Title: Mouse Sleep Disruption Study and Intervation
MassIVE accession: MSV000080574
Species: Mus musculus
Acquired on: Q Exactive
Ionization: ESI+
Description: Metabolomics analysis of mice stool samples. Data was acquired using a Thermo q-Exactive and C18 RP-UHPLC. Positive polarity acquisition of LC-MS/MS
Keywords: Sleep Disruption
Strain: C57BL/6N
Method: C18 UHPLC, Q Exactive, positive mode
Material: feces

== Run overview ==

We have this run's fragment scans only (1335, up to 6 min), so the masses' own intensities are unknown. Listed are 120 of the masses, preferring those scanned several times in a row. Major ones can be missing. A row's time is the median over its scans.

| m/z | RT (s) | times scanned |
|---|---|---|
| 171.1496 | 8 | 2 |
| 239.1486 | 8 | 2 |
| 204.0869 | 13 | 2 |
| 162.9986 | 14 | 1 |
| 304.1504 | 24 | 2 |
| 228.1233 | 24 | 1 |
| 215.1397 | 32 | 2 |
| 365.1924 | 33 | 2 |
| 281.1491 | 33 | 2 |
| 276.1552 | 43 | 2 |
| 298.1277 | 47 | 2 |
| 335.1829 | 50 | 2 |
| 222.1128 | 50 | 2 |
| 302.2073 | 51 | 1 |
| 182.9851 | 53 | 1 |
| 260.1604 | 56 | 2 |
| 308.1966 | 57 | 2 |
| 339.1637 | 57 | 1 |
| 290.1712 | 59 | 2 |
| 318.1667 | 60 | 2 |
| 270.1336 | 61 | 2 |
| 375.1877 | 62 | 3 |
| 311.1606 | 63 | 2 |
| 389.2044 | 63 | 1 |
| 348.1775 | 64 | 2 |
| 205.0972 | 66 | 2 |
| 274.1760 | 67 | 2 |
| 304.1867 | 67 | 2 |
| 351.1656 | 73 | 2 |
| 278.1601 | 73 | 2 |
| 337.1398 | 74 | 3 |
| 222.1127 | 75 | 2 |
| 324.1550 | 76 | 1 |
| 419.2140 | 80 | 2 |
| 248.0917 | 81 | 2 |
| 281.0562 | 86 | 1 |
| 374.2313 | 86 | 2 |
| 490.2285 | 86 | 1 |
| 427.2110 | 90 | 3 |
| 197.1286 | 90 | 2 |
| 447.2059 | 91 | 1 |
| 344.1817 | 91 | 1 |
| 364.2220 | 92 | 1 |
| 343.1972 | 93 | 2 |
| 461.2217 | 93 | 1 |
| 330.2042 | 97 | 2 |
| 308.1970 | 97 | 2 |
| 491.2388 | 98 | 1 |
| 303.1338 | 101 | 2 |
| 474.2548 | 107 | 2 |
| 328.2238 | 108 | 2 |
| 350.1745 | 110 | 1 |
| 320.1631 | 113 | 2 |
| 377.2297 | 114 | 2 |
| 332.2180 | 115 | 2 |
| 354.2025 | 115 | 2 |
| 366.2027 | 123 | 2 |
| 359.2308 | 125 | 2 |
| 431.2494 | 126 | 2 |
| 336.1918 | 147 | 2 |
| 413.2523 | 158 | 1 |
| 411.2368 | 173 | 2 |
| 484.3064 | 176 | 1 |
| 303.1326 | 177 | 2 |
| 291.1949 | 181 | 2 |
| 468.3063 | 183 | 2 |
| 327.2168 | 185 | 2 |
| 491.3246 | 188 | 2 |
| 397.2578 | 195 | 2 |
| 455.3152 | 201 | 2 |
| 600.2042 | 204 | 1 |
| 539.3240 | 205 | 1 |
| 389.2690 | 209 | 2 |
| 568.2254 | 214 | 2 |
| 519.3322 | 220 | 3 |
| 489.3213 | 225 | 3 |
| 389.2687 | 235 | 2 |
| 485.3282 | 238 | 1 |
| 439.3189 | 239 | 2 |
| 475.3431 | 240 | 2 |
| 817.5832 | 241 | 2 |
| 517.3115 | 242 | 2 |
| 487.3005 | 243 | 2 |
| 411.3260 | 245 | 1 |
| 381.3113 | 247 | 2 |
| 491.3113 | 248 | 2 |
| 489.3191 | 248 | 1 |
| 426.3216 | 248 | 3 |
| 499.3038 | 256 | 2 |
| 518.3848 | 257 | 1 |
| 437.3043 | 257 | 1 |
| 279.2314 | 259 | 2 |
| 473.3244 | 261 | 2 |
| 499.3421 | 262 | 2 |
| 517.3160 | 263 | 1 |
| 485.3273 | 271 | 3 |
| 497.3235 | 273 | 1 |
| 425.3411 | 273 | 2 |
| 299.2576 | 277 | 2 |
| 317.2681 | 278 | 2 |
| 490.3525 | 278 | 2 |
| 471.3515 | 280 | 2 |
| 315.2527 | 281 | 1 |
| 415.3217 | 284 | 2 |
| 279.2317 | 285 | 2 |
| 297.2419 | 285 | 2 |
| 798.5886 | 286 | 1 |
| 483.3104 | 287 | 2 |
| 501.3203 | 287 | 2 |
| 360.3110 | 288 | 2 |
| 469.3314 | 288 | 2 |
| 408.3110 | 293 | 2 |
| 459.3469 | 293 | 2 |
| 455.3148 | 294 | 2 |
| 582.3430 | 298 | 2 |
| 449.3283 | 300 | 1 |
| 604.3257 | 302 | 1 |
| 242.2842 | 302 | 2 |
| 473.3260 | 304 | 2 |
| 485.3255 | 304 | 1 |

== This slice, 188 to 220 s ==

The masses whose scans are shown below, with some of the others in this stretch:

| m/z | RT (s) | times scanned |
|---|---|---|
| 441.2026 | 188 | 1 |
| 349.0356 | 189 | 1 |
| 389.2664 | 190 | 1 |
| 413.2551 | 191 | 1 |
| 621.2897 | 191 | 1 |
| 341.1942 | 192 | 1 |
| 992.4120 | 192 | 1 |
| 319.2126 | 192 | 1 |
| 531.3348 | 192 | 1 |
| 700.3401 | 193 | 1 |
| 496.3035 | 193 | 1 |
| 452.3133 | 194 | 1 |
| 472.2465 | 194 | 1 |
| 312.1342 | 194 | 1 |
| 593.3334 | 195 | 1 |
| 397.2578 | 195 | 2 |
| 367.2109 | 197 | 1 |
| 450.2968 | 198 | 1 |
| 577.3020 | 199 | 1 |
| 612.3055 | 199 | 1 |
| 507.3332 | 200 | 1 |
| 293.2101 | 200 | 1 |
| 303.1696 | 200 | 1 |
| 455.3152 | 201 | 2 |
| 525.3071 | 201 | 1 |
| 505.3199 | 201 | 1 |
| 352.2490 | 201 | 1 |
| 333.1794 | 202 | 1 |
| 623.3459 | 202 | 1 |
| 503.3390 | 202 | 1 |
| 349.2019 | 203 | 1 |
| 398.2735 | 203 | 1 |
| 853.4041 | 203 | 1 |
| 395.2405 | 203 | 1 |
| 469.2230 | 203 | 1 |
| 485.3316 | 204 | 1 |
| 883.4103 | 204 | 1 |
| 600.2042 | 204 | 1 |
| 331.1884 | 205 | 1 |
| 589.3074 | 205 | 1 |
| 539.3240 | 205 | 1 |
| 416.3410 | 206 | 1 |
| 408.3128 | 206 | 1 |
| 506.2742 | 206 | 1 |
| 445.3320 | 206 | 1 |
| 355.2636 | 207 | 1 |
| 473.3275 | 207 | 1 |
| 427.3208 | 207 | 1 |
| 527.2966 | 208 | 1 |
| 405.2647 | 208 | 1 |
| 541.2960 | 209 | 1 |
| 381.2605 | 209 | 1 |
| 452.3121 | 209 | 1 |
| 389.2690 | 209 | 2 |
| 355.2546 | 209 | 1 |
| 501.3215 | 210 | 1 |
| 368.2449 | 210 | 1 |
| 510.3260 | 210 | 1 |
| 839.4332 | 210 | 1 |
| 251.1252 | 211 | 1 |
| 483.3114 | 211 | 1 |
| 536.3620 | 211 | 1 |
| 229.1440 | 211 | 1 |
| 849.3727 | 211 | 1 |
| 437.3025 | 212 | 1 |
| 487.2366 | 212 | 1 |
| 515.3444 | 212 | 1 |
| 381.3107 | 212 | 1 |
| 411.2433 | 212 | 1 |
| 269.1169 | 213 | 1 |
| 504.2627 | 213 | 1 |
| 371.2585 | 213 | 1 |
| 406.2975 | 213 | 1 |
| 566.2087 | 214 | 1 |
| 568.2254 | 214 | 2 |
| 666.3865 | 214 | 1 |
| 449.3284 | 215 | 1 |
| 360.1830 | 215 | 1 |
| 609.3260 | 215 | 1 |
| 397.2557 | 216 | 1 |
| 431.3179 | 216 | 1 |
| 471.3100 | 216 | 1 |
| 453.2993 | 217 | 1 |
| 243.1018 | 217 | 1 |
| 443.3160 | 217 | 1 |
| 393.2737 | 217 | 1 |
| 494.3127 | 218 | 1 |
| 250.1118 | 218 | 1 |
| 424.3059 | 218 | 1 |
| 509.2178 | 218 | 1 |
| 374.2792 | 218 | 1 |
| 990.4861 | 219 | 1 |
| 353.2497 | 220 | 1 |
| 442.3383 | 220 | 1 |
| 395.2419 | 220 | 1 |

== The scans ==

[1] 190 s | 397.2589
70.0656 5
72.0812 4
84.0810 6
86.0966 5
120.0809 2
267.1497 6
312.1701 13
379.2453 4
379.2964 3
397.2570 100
Ranked ion formulas (unconfirmed): C23H33N4O2+, score 0.68. Top candidate: [M+H]+ of C23H32N4O2. Assuming C23H33N4O2+: peaks explained: 312.1701 C18H22N3O2+, 267.1497 C17H19N2O+, 84.0810 C5H10N+.

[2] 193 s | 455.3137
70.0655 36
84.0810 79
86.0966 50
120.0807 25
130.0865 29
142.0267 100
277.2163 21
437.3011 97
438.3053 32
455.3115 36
By mass alone: 86.0966 C5H12N+, 84.0810 C5H10N+, 70.0655 C4H8N+.

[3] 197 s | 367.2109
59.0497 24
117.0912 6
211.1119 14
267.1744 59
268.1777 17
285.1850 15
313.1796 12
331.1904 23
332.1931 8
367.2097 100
Tentative composition C18H32NaO6+. A better scan would help confirm this.

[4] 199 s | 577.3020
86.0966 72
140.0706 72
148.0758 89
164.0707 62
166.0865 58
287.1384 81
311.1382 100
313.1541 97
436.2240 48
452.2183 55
Tentative composition C32H41N4O6+.

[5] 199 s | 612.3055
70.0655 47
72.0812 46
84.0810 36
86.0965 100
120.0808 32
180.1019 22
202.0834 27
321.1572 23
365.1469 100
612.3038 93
Likely formula C34H43N3O6 ([M+Na]+, ion C34H43N3NaO6+). This ion alone may not settle the call.

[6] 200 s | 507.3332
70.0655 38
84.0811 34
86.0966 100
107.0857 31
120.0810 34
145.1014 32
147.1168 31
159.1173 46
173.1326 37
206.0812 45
By mass alone: 173.1326 C13H17+, 159.1173 C12H15+, 86.0966 C5H12N+, 84.0811 C5H10N+, 70.0655 C4H8N+.

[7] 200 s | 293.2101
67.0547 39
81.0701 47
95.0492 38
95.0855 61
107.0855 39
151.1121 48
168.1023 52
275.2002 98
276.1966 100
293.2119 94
Neutral losses: H2O to 275.2002. By mass alone: 107.0855 C8H11+, 95.0855 C7H11+, 81.0701 C6H9+, 67.0547 C5H7+.

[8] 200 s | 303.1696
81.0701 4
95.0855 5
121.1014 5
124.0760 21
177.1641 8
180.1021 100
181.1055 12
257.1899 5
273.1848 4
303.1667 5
Fragments: 180.1021 C10H14NO2+, 177.1641 C13H21+, 124.0760 C7H10NO+. Tentative composition C17H23N2O3+.

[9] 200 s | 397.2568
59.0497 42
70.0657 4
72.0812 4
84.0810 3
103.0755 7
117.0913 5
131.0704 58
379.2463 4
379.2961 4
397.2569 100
Tentative composition C20H38NaO6+. This ion alone may not settle the call.

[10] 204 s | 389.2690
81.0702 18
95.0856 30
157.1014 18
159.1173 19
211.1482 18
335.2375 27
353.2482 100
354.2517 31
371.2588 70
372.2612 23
Fragment formulas: 371.2588 C24H35O3+, 353.2482 C24H33O2+. Likely formula C24H40O6 ([M+H-2H2O]+, ion C24H37O4+).
Candidates, with the chance of each:
- 3beta,7alpha,12alpha-Trihydroxychol-5-en-24-oic Acid, CC(CCC(=O)O)C1CCC2C3C(O)C=C4CC(O)CCC4(C)C3CC(O)C12C as [M+H-H2O]+ 0.11
- CC(CCC(=O)O)C1CCC2C3C(O)C(O)C4CC(O)CCC4(C)C3CC(O)C12C as [M+H-2H2O]+ 0.05
- CC(CCC(=O)O)C1CCC2C3C(=O)C(O)C4CC(O)CCC4(C)C3CCC12C as [M+H-H2O]+ 0.04
- other 0.80

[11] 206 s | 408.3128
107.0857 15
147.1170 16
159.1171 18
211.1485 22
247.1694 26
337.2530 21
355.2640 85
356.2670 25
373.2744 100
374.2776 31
Tentatively 7alpha-hydroxy-3-oxo-5beta-cholan-24-oate, CC(CCC(=O)O)C1CCC2C3C(O)CC4CC(=O)CCC4(C)C3CCC12C or a related isomer (C24H38O4, [M+NH4]+). A better scan would help confirm this.

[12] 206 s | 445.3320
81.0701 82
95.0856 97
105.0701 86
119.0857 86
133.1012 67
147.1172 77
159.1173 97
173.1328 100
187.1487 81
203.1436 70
By mass alone: 173.1328 C13H17+, 159.1173 C12H15+, 119.0857 C9H11+, 105.0701 C8H9+, 95.0856 C7H11+.

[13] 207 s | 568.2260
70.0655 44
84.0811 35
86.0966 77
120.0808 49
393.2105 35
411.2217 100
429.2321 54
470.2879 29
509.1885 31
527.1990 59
By mass alone: 86.0966 C5H12N+, 84.0811 C5H10N+, 70.0655 C4H8N+.

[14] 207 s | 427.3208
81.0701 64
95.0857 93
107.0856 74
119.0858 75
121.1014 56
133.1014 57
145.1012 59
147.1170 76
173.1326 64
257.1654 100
By mass alone: 147.1170 C11H15+, 119.0858 C9H11+, 107.0856 C8H11+, 95.0857 C7H11+, 81.0701 C6H9+.

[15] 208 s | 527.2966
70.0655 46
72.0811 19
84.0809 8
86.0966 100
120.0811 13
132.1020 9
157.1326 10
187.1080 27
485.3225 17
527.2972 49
By mass alone: 86.0966 C5H12N+, 84.0809 C5H10N+, 72.0811 C4H10N+, 70.0655 C4H8N+.

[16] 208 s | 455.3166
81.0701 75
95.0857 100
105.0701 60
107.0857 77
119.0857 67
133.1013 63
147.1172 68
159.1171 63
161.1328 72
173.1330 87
Ranked ion formulas (unconfirmed): C30H39N4+, score 0.12. By mass alone: 173.1330 C13H17+, 161.1328 C12H17+, 107.0857 C8H11+, 95.0857 C7H11+, 81.0701 C6H9+.

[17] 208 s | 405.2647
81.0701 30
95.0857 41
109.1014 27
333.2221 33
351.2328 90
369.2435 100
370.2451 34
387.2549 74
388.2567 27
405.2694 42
Neutral losses: H2O to 387.2549, 2 H2O to 369.2435, 3 H2O to 351.2328. By mass alone: 109.1014 C8H13+, 95.0857 C7H11+, 81.0701 C6H9+.

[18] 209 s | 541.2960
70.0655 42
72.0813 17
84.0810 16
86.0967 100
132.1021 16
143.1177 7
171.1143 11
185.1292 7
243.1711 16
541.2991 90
Ranked ion formulas (unconfirmed): C27H45N2O7S+, score 0.14. By mass alone: 86.0967 C5H12N+, 84.0810 C5H10N+, 72.0813 C4H10N+, 70.0655 C4H8N+.

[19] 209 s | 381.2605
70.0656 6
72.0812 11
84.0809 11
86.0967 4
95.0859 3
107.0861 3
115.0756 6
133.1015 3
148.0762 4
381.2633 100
By mass alone: 95.0859 C7H11+, 86.0967 C5H12N+, 84.0809 C5H10N+, 72.0812 C4H10N+, 70.0656 C4H8N+.

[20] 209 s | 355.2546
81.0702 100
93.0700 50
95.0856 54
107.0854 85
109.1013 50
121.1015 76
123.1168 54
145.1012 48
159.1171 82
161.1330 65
By mass alone: 123.1168 C9H15+, 121.1015 C9H13+, 107.0854 C8H11+, 95.0856 C7H11+, 81.0702 C6H9+.

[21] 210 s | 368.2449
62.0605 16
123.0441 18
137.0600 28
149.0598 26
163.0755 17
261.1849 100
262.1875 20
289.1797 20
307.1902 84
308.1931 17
Ranked ion formulas (unconfirmed): C20H34NO5+, score 0.69. Assuming C20H34NO5+: fragment formulas: 307.1902 C18H27O4+, 289.1797 C18H25O3+, 261.1849 C17H25O2+, 149.0598 C9H9O2+, 137.0600 C8H9O2+, 123.0441 C7H7O2+.

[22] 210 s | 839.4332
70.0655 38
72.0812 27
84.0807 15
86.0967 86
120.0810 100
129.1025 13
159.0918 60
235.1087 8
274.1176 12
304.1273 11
By mass alone: 159.0918 C10H11N2+, 86.0967 C5H12N+, 84.0807 C5H10N+, 72.0812 C4H10N+, 70.0655 C4H8N+.

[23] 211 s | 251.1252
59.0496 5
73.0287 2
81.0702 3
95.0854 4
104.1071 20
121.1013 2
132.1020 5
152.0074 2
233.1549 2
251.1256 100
The ion is C12H20NaO4+. A better scan would help confirm this.

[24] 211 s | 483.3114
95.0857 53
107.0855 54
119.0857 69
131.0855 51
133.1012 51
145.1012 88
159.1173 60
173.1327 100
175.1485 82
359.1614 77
By mass alone: 173.1327 C13H17+, 159.1173 C12H15+, 145.1012 C11H13+, 119.0857 C9H11+, 107.0855 C8H11+.

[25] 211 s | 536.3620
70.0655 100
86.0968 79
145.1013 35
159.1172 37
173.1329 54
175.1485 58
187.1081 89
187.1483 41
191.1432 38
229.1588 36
By mass alone: 173.1329 C13H17+, 159.1172 C12H15+, 145.1013 C11H13+, 86.0968 C5H12N+, 70.0655 C4H8N+.

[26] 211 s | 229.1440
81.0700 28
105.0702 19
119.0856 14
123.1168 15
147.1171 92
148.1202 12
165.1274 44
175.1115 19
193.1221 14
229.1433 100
Assigned product ions: 165.1274 C11H17O+, 147.1171 C11H15+. Level 3: C12H20O4 | [M+H]+ | FA 12:2;O2 or isomer. The places of the oxygens and of any double bond are not determined.

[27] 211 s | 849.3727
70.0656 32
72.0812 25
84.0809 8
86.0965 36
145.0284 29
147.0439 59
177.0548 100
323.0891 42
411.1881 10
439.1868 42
By mass alone: 86.0965 C5H12N+, 84.0809 C5H10N+, 72.0812 C4H10N+, 70.0656 C4H8N+.

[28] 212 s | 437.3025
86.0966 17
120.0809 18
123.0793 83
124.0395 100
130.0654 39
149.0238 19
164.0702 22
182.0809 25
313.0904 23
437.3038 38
Peaks explained: 130.0654 C9H8N+, 124.0395 C6H6NO2+. Tentative composition C24H41N2O5+.

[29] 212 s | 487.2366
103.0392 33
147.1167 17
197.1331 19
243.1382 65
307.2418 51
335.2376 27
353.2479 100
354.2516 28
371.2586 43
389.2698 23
Likely formula C24H38O8S ([M+H]+, ion C24H39O8S+).

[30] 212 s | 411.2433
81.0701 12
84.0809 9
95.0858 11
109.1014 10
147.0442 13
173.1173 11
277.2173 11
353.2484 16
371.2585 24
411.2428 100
By mass alone: 109.1014 C8H13+, 95.0858 C7H11+, 84.0809 C5H10N+, 81.0701 C6H9+.

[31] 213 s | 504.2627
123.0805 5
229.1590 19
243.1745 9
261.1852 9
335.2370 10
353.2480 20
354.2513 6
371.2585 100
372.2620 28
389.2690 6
Elutes with scan 29, and together they fit one molecule, C24H38O8S, as [M+H]+ there and [M+NH4]+ here. So this ion is probably C24H42NO8S+.

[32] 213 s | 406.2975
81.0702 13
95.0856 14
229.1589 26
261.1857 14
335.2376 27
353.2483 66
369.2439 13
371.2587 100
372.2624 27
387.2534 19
Likely formula C24H36O4 ([M+NH4]+, ion C24H40NO4+). A better scan would help confirm this.
Candidates for C24H36O4 [M+NH4]+, with the chance of each:
- 3,12-Diketocholanic acid, CC(CCC(=O)O)C1CCC2C3CCC4CC(=O)CCC4(C)C3CC(=O)C12C 0.39
- 3,6-Diketocholanic acid, CC(CCC(=O)O)C1CCC2C3CC(=O)C4CC(=O)CCC4(C)C3CCC12C 0.05
- other 0.56

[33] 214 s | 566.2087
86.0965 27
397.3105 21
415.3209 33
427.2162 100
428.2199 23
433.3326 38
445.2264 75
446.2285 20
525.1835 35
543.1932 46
By mass alone: 86.0965 C5H12N+.

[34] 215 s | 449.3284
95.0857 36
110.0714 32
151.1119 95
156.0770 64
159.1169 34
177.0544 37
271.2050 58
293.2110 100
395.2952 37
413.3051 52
Neutral losses: 3 H2O to 395.2952. By mass alone: 159.1169 C12H15+, 95.0857 C7H11+.

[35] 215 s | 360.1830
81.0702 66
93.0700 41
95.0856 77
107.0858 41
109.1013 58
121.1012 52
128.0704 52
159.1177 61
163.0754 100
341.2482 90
Tentative composition C20H26NO5+. A better scan would help confirm this.

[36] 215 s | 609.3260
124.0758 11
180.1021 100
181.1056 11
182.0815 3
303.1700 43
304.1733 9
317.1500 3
Assigned ions: 303.1700 C17H23N2O3+, 180.1021 C10H14NO2+, 124.0758 C7H10NO+. Tentative composition C33H45N4O7+.

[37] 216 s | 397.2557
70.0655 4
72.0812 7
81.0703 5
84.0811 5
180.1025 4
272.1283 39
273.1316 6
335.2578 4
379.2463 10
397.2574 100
Neutral losses: H2O to 379.2463. By mass alone: 84.0811 C5H10N+, 81.0703 C6H9+, 72.0812 C4H10N+, 70.0655 C4H8N+.

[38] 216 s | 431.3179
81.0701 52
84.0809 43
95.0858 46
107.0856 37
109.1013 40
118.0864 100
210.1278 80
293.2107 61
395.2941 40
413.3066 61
Neutral losses: H2O to 413.3066. By mass alone: 118.0864 C5H12NO2+, 109.1013 C8H13+, 95.0858 C7H11+, 84.0809 C5H10N+, 81.0701 C6H9+.

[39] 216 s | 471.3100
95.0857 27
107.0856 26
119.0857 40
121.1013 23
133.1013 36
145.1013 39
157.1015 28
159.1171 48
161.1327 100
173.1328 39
Likely formula C29H42O5 ([M+H]+, ion C29H43O5+).

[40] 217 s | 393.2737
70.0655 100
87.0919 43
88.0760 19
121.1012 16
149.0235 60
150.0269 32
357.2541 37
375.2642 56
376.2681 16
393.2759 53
Assigned ions: 375.2642 C22H35N2O3+, 149.0235 C8H5O3+, 70.0655 C4H8N+. Likely formula C22H36N2O4 ([M+H]+, ion C22H37N2O4+).

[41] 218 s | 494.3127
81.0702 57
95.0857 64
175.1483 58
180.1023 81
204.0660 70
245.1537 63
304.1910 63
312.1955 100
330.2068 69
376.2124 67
Fragments: 376.2124 C21H30NO5+, 330.2068 C20H28NO3+, 204.0660 C11H10NO3+, 180.1023 C10H14NO2+. Tentative composition C27H44NO7+.
Candidates for C27H40O7 [M+NH4]+, with the chance of each:
- C=C1CCC2C3CC=C4CC(OC5OC(C(=O)OC)C(O)C(O)C5O)CCC4(C)C3CCC12C 0.07
- C=C1CCC2C3CC=C4CC(OC5OC(C(=O)CO)C(O)C(O)C5O)CCC4(C)C3CCC12C 0.05
- other 0.88

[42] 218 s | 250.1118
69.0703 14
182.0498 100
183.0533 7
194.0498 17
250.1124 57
Tentatively N-(3-methylbut-2-enyl)-2-methylsulfanyl-7H-purin-6-amine, CSc1nc(NCC=C(C)C)c2[nH]cnc2n1 (C11H15N5S, [M+H]+).
Candidates for C11H15N5S [M+H]+, with the chance of each:
- N-(3-methylbut-2-enyl)-2-methylsulfanyl-7H-purin-6-amine, CSc1nc(NCC=C(C)C)c2[nH]cnc2n1 0.62
- other 0.38

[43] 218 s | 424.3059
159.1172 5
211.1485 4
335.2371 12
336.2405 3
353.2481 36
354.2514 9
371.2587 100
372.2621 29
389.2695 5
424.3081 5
[M+NH4]+ of C24H38O5; probably 3-Dehydrocholic acid, CC(CCC(=O)O)C1CCC2C3C(O)CC4CC(=O)CCC4(C)C3CC(O)C12C or a near isomer.
Candidates for C24H38O5 [M+NH4]+, with the chance of each:
- 3-Dehydrocholic acid, CC(CCC(=O)O)C1CCC2C3C(O)CC4CC(=O)CCC4(C)C3CC(O)C12C 0.39
- other 0.61

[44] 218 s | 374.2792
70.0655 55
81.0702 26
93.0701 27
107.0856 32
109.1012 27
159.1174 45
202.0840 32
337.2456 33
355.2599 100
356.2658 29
Peaks explained: 159.1174 C12H15+, 109.1012 C8H13+, 107.0856 C8H11+, 93.0701 C7H9+, 81.0702 C6H9+, 70.0655 C4H8N+. Tentative composition C22H36N3O2+.

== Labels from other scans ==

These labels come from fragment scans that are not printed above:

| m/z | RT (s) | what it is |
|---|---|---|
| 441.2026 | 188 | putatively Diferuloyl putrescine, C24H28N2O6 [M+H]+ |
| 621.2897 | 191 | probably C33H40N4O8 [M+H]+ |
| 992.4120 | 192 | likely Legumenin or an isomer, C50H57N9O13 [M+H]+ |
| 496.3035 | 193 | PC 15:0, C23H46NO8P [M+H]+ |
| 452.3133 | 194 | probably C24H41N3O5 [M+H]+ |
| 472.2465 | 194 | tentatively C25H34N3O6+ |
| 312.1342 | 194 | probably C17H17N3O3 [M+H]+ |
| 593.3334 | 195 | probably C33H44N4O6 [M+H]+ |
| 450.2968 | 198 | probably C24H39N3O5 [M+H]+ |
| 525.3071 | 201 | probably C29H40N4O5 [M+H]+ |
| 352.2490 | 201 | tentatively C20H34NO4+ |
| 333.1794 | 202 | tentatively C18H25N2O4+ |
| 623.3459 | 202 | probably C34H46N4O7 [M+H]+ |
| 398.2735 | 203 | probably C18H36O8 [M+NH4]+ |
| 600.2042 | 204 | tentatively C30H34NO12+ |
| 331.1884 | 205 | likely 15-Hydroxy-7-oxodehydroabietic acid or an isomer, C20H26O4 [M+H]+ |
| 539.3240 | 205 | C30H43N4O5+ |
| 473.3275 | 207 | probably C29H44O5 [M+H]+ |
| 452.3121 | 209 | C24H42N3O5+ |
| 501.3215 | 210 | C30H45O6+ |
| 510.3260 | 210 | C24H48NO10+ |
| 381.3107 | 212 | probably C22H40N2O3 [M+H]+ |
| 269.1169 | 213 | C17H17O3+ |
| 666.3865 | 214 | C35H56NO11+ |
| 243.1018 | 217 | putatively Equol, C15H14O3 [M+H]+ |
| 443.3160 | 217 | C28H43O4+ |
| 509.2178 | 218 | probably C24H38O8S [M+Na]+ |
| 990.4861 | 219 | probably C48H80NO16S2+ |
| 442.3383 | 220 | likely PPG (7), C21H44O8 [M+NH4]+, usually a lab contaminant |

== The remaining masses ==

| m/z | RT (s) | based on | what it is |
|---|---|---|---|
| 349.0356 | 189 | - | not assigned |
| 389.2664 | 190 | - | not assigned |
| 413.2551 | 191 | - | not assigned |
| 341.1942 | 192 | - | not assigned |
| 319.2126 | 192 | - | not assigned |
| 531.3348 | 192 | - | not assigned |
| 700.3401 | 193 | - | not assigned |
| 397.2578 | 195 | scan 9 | tentatively C20H38NaO6+ |
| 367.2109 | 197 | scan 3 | tentatively C18H32NaO6+ |
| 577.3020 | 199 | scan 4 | tentatively C32H41N4O6+ |
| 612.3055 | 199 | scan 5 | probably C34H43N3O6 [M+Na]+ |
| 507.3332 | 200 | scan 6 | not assigned |
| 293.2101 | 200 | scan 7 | not assigned |
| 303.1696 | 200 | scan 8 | tentatively C17H23N2O3+ |
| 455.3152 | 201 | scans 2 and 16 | not assigned |
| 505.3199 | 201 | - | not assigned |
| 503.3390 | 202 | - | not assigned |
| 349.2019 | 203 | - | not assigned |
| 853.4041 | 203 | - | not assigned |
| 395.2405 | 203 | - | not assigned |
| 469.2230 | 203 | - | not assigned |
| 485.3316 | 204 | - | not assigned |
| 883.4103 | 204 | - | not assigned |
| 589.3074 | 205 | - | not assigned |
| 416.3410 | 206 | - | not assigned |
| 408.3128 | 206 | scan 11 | tentatively 7alpha-hydroxy-3-oxo-5beta-cholan-24-oate or an isomer, C24H38O4 [M+NH4]+ |
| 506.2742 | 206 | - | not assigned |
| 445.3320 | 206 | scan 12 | not assigned |
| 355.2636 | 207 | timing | probably [M+H-2H2O]+ of the molecule that gives 408.3128 (tentatively 7alpha-hydroxy-3-oxo-5beta-cholan-24-oate or an isomer) |
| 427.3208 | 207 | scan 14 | not assigned |
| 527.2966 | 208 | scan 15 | not assigned |
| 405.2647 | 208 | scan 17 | not assigned |
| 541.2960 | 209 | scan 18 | not assigned |
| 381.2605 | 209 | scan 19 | not assigned |
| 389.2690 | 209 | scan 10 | probably C24H40O6 [M+H-2H2O]+ |
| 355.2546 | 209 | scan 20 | not assigned |
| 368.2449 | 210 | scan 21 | not assigned |
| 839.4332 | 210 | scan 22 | not assigned |
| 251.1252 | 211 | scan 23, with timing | probably [M+Na]+ of the molecule that gives 229.1440 (tentatively FA 12:2;O2 or an isomer) |
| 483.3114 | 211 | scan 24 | not assigned |
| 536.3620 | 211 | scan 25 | not assigned |
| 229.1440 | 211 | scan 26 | tentatively FA 12:2;O2 or an isomer, C12H20O4 [M+H]+ |
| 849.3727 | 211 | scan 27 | not assigned |
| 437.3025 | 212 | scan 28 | tentatively C24H41N2O5+ |
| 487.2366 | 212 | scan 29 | probably C24H38O8S [M+H]+ |
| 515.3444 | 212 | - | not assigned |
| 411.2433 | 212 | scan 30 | not assigned |
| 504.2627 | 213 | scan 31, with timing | probably [M+NH4]+ of the molecule that gives 487.2366 (C24H38O8S) |
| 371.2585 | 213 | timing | probably [M+H-2H2O]+ of the molecule that gives 424.3059 (likely 3-Dehydrocholic acid or an isomer) |
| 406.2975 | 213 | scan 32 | probably C24H36O4 [M+NH4]+ |
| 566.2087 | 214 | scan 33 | not assigned |
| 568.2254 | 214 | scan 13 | not assigned |
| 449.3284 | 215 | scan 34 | not assigned |
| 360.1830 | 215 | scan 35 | tentatively C20H26NO5+ |
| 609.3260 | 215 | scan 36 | tentatively C33H45N4O7+ |
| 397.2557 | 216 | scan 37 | not assigned |
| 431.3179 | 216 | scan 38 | not assigned |
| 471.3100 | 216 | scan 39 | probably C29H42O5 [M+H]+ |
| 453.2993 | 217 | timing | probably [M+H-H2O]+ of the molecule that gives 471.3100 (C29H42O5) |
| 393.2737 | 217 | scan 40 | probably C22H36N2O4 [M+H]+ |
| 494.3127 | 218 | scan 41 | tentatively C27H44NO7+ |
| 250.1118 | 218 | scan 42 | tentatively N-(3-methylbut-2-enyl)-2-methylsulfanyl-7H-purin-6-amine, C11H15N5S [M+H]+ |
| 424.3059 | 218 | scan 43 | likely 3-Dehydrocholic acid or an isomer, C24H38O5 [M+NH4]+ |
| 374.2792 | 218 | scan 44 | tentatively C22H36N3O2+ |
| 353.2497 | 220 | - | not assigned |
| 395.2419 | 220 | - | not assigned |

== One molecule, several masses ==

- At 206 s, 2 masses probably come from one molecule, tentatively 7alpha-hydroxy-3-oxo-5beta-cholan-24-oate or an isomer (C24H38O4): 408.3128 [M+NH4]+ and 355.2636 [M+H-2H2O]+.
- At 211 s, 2 masses probably come from one molecule, tentatively FA 12:2;O2 or an isomer (C12H20O4): 229.1440 [M+H]+ and 251.1252 [M+Na]+.
- At 212 s, 2 masses probably come from one molecule, C24H38O8S: 487.2366 [M+H]+ and 504.2627 [M+NH4]+.
- At 216 s, 2 masses probably come from one molecule, C29H42O5: 471.3100 [M+H]+ and 453.2993 [M+H-H2O]+.
- At 218 s, 2 masses probably come from one molecule, likely 3-Dehydrocholic acid or an isomer (C24H38O5): 424.3059 [M+NH4]+ and 371.2585 [M+H-2H2O]+.